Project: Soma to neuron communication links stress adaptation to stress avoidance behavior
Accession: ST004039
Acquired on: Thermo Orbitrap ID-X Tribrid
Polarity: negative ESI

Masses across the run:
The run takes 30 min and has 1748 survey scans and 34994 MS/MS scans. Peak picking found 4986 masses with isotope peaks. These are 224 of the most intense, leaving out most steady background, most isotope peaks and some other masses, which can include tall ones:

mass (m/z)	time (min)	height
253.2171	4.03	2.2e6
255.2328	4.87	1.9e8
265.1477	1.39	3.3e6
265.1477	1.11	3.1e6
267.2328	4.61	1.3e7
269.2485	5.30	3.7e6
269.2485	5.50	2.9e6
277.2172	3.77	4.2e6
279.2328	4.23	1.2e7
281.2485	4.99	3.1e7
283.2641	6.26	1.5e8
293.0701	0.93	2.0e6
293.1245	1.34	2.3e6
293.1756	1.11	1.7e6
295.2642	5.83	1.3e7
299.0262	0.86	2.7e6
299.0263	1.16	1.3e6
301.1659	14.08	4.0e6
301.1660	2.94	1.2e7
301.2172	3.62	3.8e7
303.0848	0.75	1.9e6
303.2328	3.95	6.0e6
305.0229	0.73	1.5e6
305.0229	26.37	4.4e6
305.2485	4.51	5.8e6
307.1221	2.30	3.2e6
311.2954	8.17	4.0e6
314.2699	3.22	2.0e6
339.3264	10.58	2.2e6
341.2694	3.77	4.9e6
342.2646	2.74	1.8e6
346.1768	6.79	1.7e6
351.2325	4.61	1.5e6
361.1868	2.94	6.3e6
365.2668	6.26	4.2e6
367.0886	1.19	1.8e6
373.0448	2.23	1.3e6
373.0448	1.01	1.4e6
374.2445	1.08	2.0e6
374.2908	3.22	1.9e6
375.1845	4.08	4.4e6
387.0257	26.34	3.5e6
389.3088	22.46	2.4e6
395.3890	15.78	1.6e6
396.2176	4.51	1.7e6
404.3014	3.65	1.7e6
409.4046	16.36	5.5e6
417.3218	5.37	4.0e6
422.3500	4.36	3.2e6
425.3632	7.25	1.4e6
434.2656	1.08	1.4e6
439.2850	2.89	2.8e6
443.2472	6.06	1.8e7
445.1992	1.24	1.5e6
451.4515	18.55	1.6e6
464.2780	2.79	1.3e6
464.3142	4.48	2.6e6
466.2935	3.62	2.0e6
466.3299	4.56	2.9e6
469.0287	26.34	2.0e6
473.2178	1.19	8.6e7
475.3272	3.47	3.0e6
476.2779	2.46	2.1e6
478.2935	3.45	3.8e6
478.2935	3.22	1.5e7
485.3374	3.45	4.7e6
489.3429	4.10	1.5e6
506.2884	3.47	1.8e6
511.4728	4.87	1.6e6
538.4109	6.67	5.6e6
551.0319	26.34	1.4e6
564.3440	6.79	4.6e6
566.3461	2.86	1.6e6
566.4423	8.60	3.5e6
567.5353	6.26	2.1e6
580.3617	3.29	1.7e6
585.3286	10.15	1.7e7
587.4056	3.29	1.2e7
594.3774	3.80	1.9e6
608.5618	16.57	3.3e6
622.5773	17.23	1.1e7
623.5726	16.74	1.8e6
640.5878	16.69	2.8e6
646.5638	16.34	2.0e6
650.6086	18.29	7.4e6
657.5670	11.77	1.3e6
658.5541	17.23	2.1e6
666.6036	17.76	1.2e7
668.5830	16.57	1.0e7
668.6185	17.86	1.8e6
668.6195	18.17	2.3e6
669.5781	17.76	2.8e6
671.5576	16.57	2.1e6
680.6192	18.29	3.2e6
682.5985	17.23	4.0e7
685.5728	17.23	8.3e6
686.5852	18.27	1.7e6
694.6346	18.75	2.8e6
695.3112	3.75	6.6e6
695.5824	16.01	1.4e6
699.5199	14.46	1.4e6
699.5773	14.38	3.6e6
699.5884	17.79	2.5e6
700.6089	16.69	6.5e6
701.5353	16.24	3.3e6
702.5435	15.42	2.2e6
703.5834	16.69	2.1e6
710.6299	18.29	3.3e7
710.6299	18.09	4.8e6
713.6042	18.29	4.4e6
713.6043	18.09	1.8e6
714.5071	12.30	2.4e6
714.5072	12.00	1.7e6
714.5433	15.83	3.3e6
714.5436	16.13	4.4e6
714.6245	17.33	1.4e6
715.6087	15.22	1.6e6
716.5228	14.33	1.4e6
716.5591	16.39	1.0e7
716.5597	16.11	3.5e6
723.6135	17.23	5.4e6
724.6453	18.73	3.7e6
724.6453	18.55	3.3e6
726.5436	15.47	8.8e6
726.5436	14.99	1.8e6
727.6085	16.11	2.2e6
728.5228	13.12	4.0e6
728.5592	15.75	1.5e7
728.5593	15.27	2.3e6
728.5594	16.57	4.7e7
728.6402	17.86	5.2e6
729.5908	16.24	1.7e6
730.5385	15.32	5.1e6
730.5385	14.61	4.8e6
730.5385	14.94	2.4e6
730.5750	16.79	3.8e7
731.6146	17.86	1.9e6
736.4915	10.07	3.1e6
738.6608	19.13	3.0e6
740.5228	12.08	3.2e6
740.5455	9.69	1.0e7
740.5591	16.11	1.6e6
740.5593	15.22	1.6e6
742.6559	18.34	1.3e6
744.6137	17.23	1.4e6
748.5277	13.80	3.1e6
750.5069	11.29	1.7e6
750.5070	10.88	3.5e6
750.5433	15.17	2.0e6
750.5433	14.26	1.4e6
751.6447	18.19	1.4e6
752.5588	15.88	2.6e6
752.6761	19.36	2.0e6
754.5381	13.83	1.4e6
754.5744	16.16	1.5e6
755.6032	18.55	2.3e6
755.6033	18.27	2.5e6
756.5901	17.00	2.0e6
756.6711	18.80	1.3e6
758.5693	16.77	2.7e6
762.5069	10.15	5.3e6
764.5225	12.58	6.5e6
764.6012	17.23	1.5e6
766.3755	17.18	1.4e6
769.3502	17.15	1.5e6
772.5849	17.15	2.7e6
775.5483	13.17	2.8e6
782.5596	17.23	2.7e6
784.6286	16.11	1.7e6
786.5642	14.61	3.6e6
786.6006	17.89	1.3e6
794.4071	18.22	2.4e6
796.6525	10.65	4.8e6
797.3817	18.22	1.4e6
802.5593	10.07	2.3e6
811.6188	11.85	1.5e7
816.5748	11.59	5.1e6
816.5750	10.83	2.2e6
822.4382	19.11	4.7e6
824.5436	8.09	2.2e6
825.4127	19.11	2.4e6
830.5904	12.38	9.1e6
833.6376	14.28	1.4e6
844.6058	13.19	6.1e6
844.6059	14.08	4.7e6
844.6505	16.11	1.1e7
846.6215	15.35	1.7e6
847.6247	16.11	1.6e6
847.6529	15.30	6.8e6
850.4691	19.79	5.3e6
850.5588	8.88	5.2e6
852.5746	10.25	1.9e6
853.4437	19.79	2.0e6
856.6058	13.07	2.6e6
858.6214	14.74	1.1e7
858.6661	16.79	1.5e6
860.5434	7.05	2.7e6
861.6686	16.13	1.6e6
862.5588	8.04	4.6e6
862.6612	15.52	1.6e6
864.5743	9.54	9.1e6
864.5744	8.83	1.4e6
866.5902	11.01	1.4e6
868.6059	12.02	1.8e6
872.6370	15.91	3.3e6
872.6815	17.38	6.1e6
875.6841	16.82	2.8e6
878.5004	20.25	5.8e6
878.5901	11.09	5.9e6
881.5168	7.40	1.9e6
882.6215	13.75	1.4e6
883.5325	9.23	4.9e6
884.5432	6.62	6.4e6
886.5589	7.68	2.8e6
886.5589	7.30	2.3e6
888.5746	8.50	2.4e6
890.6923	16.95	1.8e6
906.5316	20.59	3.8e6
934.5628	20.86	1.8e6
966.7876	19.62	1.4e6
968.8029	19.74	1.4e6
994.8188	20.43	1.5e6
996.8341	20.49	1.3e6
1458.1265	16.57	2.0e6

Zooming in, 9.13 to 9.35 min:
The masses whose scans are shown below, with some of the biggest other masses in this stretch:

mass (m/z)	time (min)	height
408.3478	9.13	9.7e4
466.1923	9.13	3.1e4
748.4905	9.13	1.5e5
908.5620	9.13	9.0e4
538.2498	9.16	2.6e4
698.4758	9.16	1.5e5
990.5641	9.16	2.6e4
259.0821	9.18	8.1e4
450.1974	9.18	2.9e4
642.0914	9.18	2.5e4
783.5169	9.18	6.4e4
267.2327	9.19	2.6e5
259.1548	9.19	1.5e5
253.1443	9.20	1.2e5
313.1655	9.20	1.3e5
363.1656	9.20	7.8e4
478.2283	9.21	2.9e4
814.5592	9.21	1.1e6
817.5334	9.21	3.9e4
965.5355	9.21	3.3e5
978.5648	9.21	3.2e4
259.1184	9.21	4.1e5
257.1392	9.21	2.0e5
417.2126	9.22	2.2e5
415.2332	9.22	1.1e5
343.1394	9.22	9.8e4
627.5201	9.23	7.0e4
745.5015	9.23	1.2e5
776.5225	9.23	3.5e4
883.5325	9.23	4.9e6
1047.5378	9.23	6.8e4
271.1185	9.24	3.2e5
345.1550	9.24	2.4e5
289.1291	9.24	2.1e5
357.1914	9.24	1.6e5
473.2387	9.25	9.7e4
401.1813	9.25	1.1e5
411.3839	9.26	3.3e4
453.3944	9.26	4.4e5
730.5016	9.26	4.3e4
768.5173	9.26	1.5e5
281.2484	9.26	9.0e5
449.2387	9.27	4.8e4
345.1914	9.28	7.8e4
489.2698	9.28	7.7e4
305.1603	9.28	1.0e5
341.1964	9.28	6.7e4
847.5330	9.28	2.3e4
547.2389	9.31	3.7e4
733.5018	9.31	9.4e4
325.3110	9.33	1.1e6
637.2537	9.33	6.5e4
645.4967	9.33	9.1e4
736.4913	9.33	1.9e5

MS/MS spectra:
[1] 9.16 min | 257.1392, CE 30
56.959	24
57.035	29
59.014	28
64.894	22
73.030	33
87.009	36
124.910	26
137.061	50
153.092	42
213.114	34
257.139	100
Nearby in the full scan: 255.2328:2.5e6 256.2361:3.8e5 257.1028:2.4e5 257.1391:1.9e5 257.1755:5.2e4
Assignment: Ion formula C13H21O5-; adduct and structure open.
Fragment ions:
257.139 C13H21O5- (precursor)
153.092 C9H13O2- (loss of C4H8O3)
137.061 C8H9O2- (loss of C5H12O3)
87.009 C3H3O3- (loss of C10H18O2)
73.030 C3H5O2- (loss of C10H16O3)
59.014 C2H3O2- (loss of C11H18O3)
57.035 C3H5O-

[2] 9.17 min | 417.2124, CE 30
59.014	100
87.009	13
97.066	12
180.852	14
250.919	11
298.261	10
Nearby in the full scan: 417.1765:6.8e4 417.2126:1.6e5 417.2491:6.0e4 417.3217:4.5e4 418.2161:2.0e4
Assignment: Ion formula C20H33O9-; adduct and structure open.
Fragment ions:
97.066 C6H9O-
87.009 C3H3O3-
59.014 C2H3O2-

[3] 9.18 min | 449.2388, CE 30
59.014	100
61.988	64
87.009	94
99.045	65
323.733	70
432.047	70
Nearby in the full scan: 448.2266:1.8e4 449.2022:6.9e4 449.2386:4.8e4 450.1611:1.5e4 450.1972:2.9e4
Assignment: Ion formula C21H37O10-; adduct and structure open. This ion alone may not settle the call.
Fragment ions:
99.045 C5H7O2-
87.009 C3H3O3-
59.014 C2H3O2-

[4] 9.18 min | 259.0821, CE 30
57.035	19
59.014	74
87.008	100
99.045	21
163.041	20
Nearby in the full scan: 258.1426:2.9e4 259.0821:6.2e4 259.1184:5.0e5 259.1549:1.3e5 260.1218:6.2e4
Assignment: Ion formula C11H15O7-; adduct and structure open.
Fragment ions:
99.045 C5H7O2- (loss of C6H8O5)
87.008 C3H3O3- (loss of C8H12O4)
59.014 C2H3O2-
57.035 C3H5O-

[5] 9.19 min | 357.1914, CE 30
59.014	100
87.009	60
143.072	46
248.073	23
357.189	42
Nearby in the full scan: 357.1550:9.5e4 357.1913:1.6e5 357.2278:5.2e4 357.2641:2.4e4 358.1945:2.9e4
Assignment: Ion formula C18H29O7-; adduct and structure open.
Fragment ions:
357.189 C18H29O7- (precursor)
143.072 C7H11O3-
87.009 C3H3O3-
59.014 C2H3O2-

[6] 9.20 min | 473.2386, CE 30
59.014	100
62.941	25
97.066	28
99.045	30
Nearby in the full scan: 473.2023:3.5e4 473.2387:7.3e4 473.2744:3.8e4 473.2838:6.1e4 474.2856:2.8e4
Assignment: Ion formula C23H37O10-; adduct and structure open.
Fragment ions:
99.045 C5H7O2-
97.066 C6H9O-
59.014 C2H3O2-

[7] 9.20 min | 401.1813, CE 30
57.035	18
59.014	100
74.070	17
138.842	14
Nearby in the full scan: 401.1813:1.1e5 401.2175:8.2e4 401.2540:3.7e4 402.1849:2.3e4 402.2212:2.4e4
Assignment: Ion formula C19H29O9-; adduct and structure open.
Fragment ions:
59.014 C2H3O2-
57.035 C3H5O-

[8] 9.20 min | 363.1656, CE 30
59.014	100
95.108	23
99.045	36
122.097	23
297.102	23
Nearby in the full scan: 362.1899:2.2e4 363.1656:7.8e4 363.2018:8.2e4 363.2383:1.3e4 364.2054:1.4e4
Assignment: Tentative composition C16H27O9-. The spectrum may be mixed.
Fragment ions:
99.045 C5H7O2-
59.014 C2H3O2-

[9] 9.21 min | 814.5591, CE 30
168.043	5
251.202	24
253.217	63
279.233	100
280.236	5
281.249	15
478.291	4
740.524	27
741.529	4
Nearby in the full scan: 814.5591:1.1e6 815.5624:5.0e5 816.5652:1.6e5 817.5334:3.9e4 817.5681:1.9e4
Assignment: [M+CH3COO]- of PC 16:1_18:2, C42H78NO8P (rule-based lipid annotation). Double-bond positions are not determined.
Fragment ions:
740.524 C41H75NO8P- (loss of C3H6O2)
281.249 C18H33O2-
279.233 C18H31O2-
253.217 C16H29O2-
251.202 C16H27O2-
168.043 C4H11NO4P-

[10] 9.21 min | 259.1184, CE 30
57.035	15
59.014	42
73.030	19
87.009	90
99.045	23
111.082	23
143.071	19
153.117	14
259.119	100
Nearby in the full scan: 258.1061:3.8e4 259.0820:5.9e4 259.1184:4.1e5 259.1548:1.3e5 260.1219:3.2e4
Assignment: Ion formula C12H19O6-; adduct and structure open.
Fragment ions:
259.119 C12H19O6- (precursor)
143.071 C7H11O3- (loss of C5H8O3)
111.082 C7H11O- (loss of C5H8O5)
99.045 C5H7O2- (loss of C7H12O4)
87.009 C3H3O3- (loss of C9H16O3)
73.030 C3H5O2- (loss of C9H14O4)
59.014 C2H3O2-
57.035 C3H5O-

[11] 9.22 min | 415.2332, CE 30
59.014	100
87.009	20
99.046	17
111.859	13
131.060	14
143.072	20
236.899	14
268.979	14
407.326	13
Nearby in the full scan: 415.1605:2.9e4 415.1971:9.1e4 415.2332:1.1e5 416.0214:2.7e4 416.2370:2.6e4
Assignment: Ion formula C21H35O8-; adduct and structure open.
Fragment ions:
143.072 C7H11O3-
99.046 C5H7O2-
87.009 C3H3O3-
59.014 C2H3O2-

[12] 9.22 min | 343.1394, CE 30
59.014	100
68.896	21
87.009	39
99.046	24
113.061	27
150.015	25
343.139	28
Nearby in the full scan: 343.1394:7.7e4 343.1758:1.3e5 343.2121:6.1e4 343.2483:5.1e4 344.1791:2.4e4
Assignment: Ion formula C16H23O8-; adduct and structure open.
Fragment ions:
343.139 C16H23O8- (precursor)
113.061 C6H9O2-
99.046 C5H7O2-
87.009 C3H3O3-
59.014 C2H3O2-

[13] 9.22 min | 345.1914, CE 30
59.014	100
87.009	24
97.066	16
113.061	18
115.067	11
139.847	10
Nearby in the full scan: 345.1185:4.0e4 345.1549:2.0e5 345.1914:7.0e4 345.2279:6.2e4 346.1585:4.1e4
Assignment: Ion formula C17H29O7-; adduct and structure open.
Fragment ions:
113.061 C6H9O2-
97.066 C6H9O-
87.009 C3H3O3-
59.014 C2H3O2-

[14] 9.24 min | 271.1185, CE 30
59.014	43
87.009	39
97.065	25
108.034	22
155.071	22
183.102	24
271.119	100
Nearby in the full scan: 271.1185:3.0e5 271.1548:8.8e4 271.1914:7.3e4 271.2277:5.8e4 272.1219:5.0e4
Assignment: Ion formula C13H19O6-; adduct and structure open.
Fragment ions:
271.119 C13H19O6- (precursor)
183.102 C10H15O3- (loss of C3H4O3)
155.071 C8H11O3- (loss of C5H8O3)
97.065 C6H9O- (loss of C7H10O5)
87.009 C3H3O3- (loss of C10H16O3)
59.014 C2H3O2-

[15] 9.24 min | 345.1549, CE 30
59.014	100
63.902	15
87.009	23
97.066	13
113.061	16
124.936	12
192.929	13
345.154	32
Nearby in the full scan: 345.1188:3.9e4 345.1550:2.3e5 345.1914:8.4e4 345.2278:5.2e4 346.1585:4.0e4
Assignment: Ion formula C16H25O8-; adduct and structure open.
Fragment ions:
345.154 C16H25O8- (precursor)
113.061 C6H9O2-
97.066 C6H9O-
87.009 C3H3O3-
59.014 C2H3O2-

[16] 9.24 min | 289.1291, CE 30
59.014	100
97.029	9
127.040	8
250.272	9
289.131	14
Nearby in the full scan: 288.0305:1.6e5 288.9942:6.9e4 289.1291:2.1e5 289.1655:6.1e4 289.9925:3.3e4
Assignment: Ion formula C13H21O7-; adduct and structure open.
Fragment ions:
289.131 C13H21O7- (precursor)
127.040 C6H7O3- (loss of C7H14O4)
97.029 C5H5O2- (loss of C8H16O5)
59.014 C2H3O2-

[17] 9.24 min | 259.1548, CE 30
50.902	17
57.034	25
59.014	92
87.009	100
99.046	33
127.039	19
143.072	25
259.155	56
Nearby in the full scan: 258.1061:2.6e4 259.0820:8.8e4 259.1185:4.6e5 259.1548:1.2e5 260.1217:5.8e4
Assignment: Ion formula C13H23O5-; adduct and structure open.
Fragment ions:
259.155 C13H23O5- (precursor)
143.072 C7H11O3- (loss of C6H12O2)
127.039 C6H7O3- (loss of C7H16O2)
99.046 C5H7O2- (loss of C8H16O3)
87.009 C3H3O3- (loss of C10H20O2)
59.014 C2H3O2-
57.034 C3H5O-

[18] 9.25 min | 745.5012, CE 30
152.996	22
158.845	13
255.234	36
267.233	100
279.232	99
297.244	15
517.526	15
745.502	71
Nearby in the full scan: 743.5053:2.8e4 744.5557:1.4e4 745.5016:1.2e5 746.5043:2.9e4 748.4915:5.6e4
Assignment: Fragments are those of a phosphatidylglycerol (or its isomer BMP). Mass fits PG 34:2, C40H75O10P, as [M-H]-.
Fragment ions:
745.502 C40H74O10P- (precursor)
297.244 C18H33O3-
279.232 C18H31O2-
267.233 C17H31O2-
152.996 C3H6O5P-

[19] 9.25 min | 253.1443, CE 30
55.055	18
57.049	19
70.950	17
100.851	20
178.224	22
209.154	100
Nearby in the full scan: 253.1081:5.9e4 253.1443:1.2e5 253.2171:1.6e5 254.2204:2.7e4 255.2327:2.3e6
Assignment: Likely formula C14H22O4 ([M-H]-, ion C14H21O4-).
Fragment ions:
209.154 C13H21O2- (loss of CO2)
55.055 C4H7- (loss of C10H14O4)
Possible structures for C14H22O4 [M-H]- (probability):
C=C1C(=O)OC(CCCCCCCC)C1C(=O)O: 28%
4-methyl-2-octyl-5-oxo-2H-furan-3-carboxylic acid, CCCCCCCCC1OC(=O)C(C)=C1C(=O)O: 4%
none of these: 68%

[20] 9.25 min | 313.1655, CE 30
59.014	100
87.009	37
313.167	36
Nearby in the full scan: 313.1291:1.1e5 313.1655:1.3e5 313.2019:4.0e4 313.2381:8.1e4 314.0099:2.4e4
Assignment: Ion formula C16H25O6-; adduct and structure open.
Fragment ions:
313.167 C16H25O6- (precursor)
87.009 C3H3O3-
59.014 C2H3O2-

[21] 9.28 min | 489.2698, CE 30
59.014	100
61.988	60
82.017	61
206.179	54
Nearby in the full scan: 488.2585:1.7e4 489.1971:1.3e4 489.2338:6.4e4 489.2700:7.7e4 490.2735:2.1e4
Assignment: Tentative composition C24H41O10-. This scan alone may not settle the call. Some main peaks are unassigned, so the spectrum may be mixed. The spectrum may be mixed.

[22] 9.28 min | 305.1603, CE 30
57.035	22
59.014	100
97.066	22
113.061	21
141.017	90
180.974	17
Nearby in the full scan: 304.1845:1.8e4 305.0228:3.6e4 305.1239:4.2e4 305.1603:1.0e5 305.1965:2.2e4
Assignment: Tentative composition C14H25O7-. This scan alone may not settle the call. The spectrum may be mixed.
Fragment ions:
113.061 C6H9O2- (loss of C8H16O5)
97.066 C6H9O-
59.014 C2H3O2-
57.035 C3H5O-

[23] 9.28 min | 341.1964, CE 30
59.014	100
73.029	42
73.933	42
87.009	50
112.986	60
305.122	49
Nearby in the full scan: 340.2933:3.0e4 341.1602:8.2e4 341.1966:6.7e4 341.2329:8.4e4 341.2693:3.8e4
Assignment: Tentative composition C18H29O6-. The spectrum may be mixed.
Fragment ions:
87.009 C3H3O3-
73.029 C3H5O2-
59.014 C2H3O2-

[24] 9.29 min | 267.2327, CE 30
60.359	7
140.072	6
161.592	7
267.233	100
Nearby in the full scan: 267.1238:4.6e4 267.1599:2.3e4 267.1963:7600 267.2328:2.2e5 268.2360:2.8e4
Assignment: Ion formula C17H31O2-; adduct and structure open. May be an in-source fragment.

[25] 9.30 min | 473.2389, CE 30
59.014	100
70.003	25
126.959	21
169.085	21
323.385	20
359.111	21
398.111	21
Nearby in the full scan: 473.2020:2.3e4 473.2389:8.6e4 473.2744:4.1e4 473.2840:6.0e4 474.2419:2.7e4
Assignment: Ion formula C23H37O10-; adduct and structure open. This scan alone may not settle the call. The spectrum may be mixed.

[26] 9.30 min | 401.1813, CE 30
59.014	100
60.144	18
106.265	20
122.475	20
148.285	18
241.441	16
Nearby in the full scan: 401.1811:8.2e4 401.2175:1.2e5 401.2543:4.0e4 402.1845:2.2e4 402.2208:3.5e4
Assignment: Ion formula C19H29O9-; adduct and structure open. This scan alone may not settle the call. The spectrum may be mixed.
Fragment ions:
59.014 C2H3O2-

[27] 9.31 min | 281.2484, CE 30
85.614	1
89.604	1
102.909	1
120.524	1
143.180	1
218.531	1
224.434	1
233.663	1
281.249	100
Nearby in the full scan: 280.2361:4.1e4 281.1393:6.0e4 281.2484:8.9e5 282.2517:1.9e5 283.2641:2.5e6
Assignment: Tentative composition C18H33O2-. This scan alone may not settle the call.

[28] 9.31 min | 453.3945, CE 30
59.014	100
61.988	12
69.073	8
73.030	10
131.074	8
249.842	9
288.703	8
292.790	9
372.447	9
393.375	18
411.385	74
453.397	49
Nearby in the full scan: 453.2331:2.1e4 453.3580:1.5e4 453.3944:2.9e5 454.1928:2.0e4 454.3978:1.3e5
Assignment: Ion formula C28H53O4-; adduct and structure open. Likely class: Fatty Acyls.
Fragment ions:
453.397 C28H53O4- (precursor)
411.385 C26H51O3- (loss of C2H2O)
73.030 C3H5O2-
59.014 C2H3O2-

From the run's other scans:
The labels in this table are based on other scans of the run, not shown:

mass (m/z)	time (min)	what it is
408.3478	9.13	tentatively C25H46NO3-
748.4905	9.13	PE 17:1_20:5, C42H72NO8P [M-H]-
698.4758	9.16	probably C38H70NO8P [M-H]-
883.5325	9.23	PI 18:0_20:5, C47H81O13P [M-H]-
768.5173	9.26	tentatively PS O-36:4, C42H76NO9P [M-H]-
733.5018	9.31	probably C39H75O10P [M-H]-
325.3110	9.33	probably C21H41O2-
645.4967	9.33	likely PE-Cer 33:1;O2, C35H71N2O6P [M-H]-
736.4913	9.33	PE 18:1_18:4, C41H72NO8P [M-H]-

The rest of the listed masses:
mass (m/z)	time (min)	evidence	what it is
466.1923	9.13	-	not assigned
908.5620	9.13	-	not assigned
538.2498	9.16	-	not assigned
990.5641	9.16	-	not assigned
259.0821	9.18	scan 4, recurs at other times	C11H15O7- (perhaps background, or a peak's tail)
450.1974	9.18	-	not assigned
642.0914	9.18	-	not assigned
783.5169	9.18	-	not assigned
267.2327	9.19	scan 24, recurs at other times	probably C17H31O2- (perhaps background, or a peak's tail)
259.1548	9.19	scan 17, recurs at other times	C13H23O5- (perhaps background, or a peak's tail)
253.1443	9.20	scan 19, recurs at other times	probably C14H22O4 [M-H]- (perhaps background, or a peak's tail)
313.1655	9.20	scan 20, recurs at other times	C16H25O6- (perhaps background, or a peak's tail)
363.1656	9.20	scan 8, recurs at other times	tentatively C16H27O9- (the spectrum may be mixed) (perhaps background, or a peak's tail)
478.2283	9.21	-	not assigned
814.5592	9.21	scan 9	PC 16:1_18:2, C42H78NO8P [M+CH3COO]-
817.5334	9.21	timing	probably [M+NO3]- of the molecule that gives 814.5592 (PC 16:1_18:2)
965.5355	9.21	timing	probably [M-H+CH3COONa]- of the molecule that gives 883.5325 (PI 18:0_20:5)
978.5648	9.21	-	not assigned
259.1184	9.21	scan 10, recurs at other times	C12H19O6- (perhaps background, or a peak's tail)
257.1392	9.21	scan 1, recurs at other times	C13H21O5- (perhaps background, or a peak's tail)
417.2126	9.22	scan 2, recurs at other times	C20H33O9- (perhaps background, or a peak's tail)
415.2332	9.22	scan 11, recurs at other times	C21H35O8- (perhaps background, or a peak's tail)
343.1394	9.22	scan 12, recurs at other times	C16H23O8- (perhaps background, or a peak's tail)
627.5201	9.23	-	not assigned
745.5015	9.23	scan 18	PG 34:2 or its isomer BMP, C40H75O10P [M-H]-
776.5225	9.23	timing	probably [M+Na-2H]- of the molecule that gives 814.5592 (PC 16:1_18:2)
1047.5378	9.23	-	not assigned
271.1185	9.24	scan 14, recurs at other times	C13H19O6- (perhaps background, or a peak's tail)
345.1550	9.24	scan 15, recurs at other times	C16H25O8- (perhaps background, or a peak's tail)
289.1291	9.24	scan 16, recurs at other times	C13H21O7- (perhaps background, or a peak's tail)
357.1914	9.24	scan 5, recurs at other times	C18H29O7- (perhaps background, or a peak's tail)
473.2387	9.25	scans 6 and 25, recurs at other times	C23H37O10- (perhaps background, or a peak's tail)
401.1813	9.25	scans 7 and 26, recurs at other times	C19H29O9- (perhaps background, or a peak's tail)
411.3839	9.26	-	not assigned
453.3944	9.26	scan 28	C28H53O4-
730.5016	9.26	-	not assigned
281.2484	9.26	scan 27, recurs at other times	tentatively C18H33O2- (perhaps background, or a peak's tail)
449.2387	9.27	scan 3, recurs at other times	probably C21H37O10- (perhaps background, or a peak's tail)
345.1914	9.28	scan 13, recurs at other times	C17H29O7- (perhaps background, or a peak's tail)
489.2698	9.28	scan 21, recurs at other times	tentatively C24H41O10- (the spectrum may be mixed) (perhaps background, or a peak's tail)
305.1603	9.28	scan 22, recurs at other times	tentatively C14H25O7- (the spectrum may be mixed) (perhaps background, or a peak's tail)
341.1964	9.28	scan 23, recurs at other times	tentatively C18H29O6- (the spectrum may be mixed) (perhaps background, or a peak's tail)
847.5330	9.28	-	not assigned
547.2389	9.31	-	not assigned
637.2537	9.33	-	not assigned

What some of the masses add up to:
- At 9.21 min, 3 masses probably come from one molecule, PC 16:1_18:2 (C42H78NO8P): 814.5592 [M+CH3COO]-, 817.5334 [M+NO3]- and 776.5225 [M+Na-2H]-.
- At 9.23 min, 2 masses probably come from one molecule, PI 18:0_20:5 (C47H81O13P): 883.5325 [M-H]- and 965.5355 [M-H+CH3COONa]-.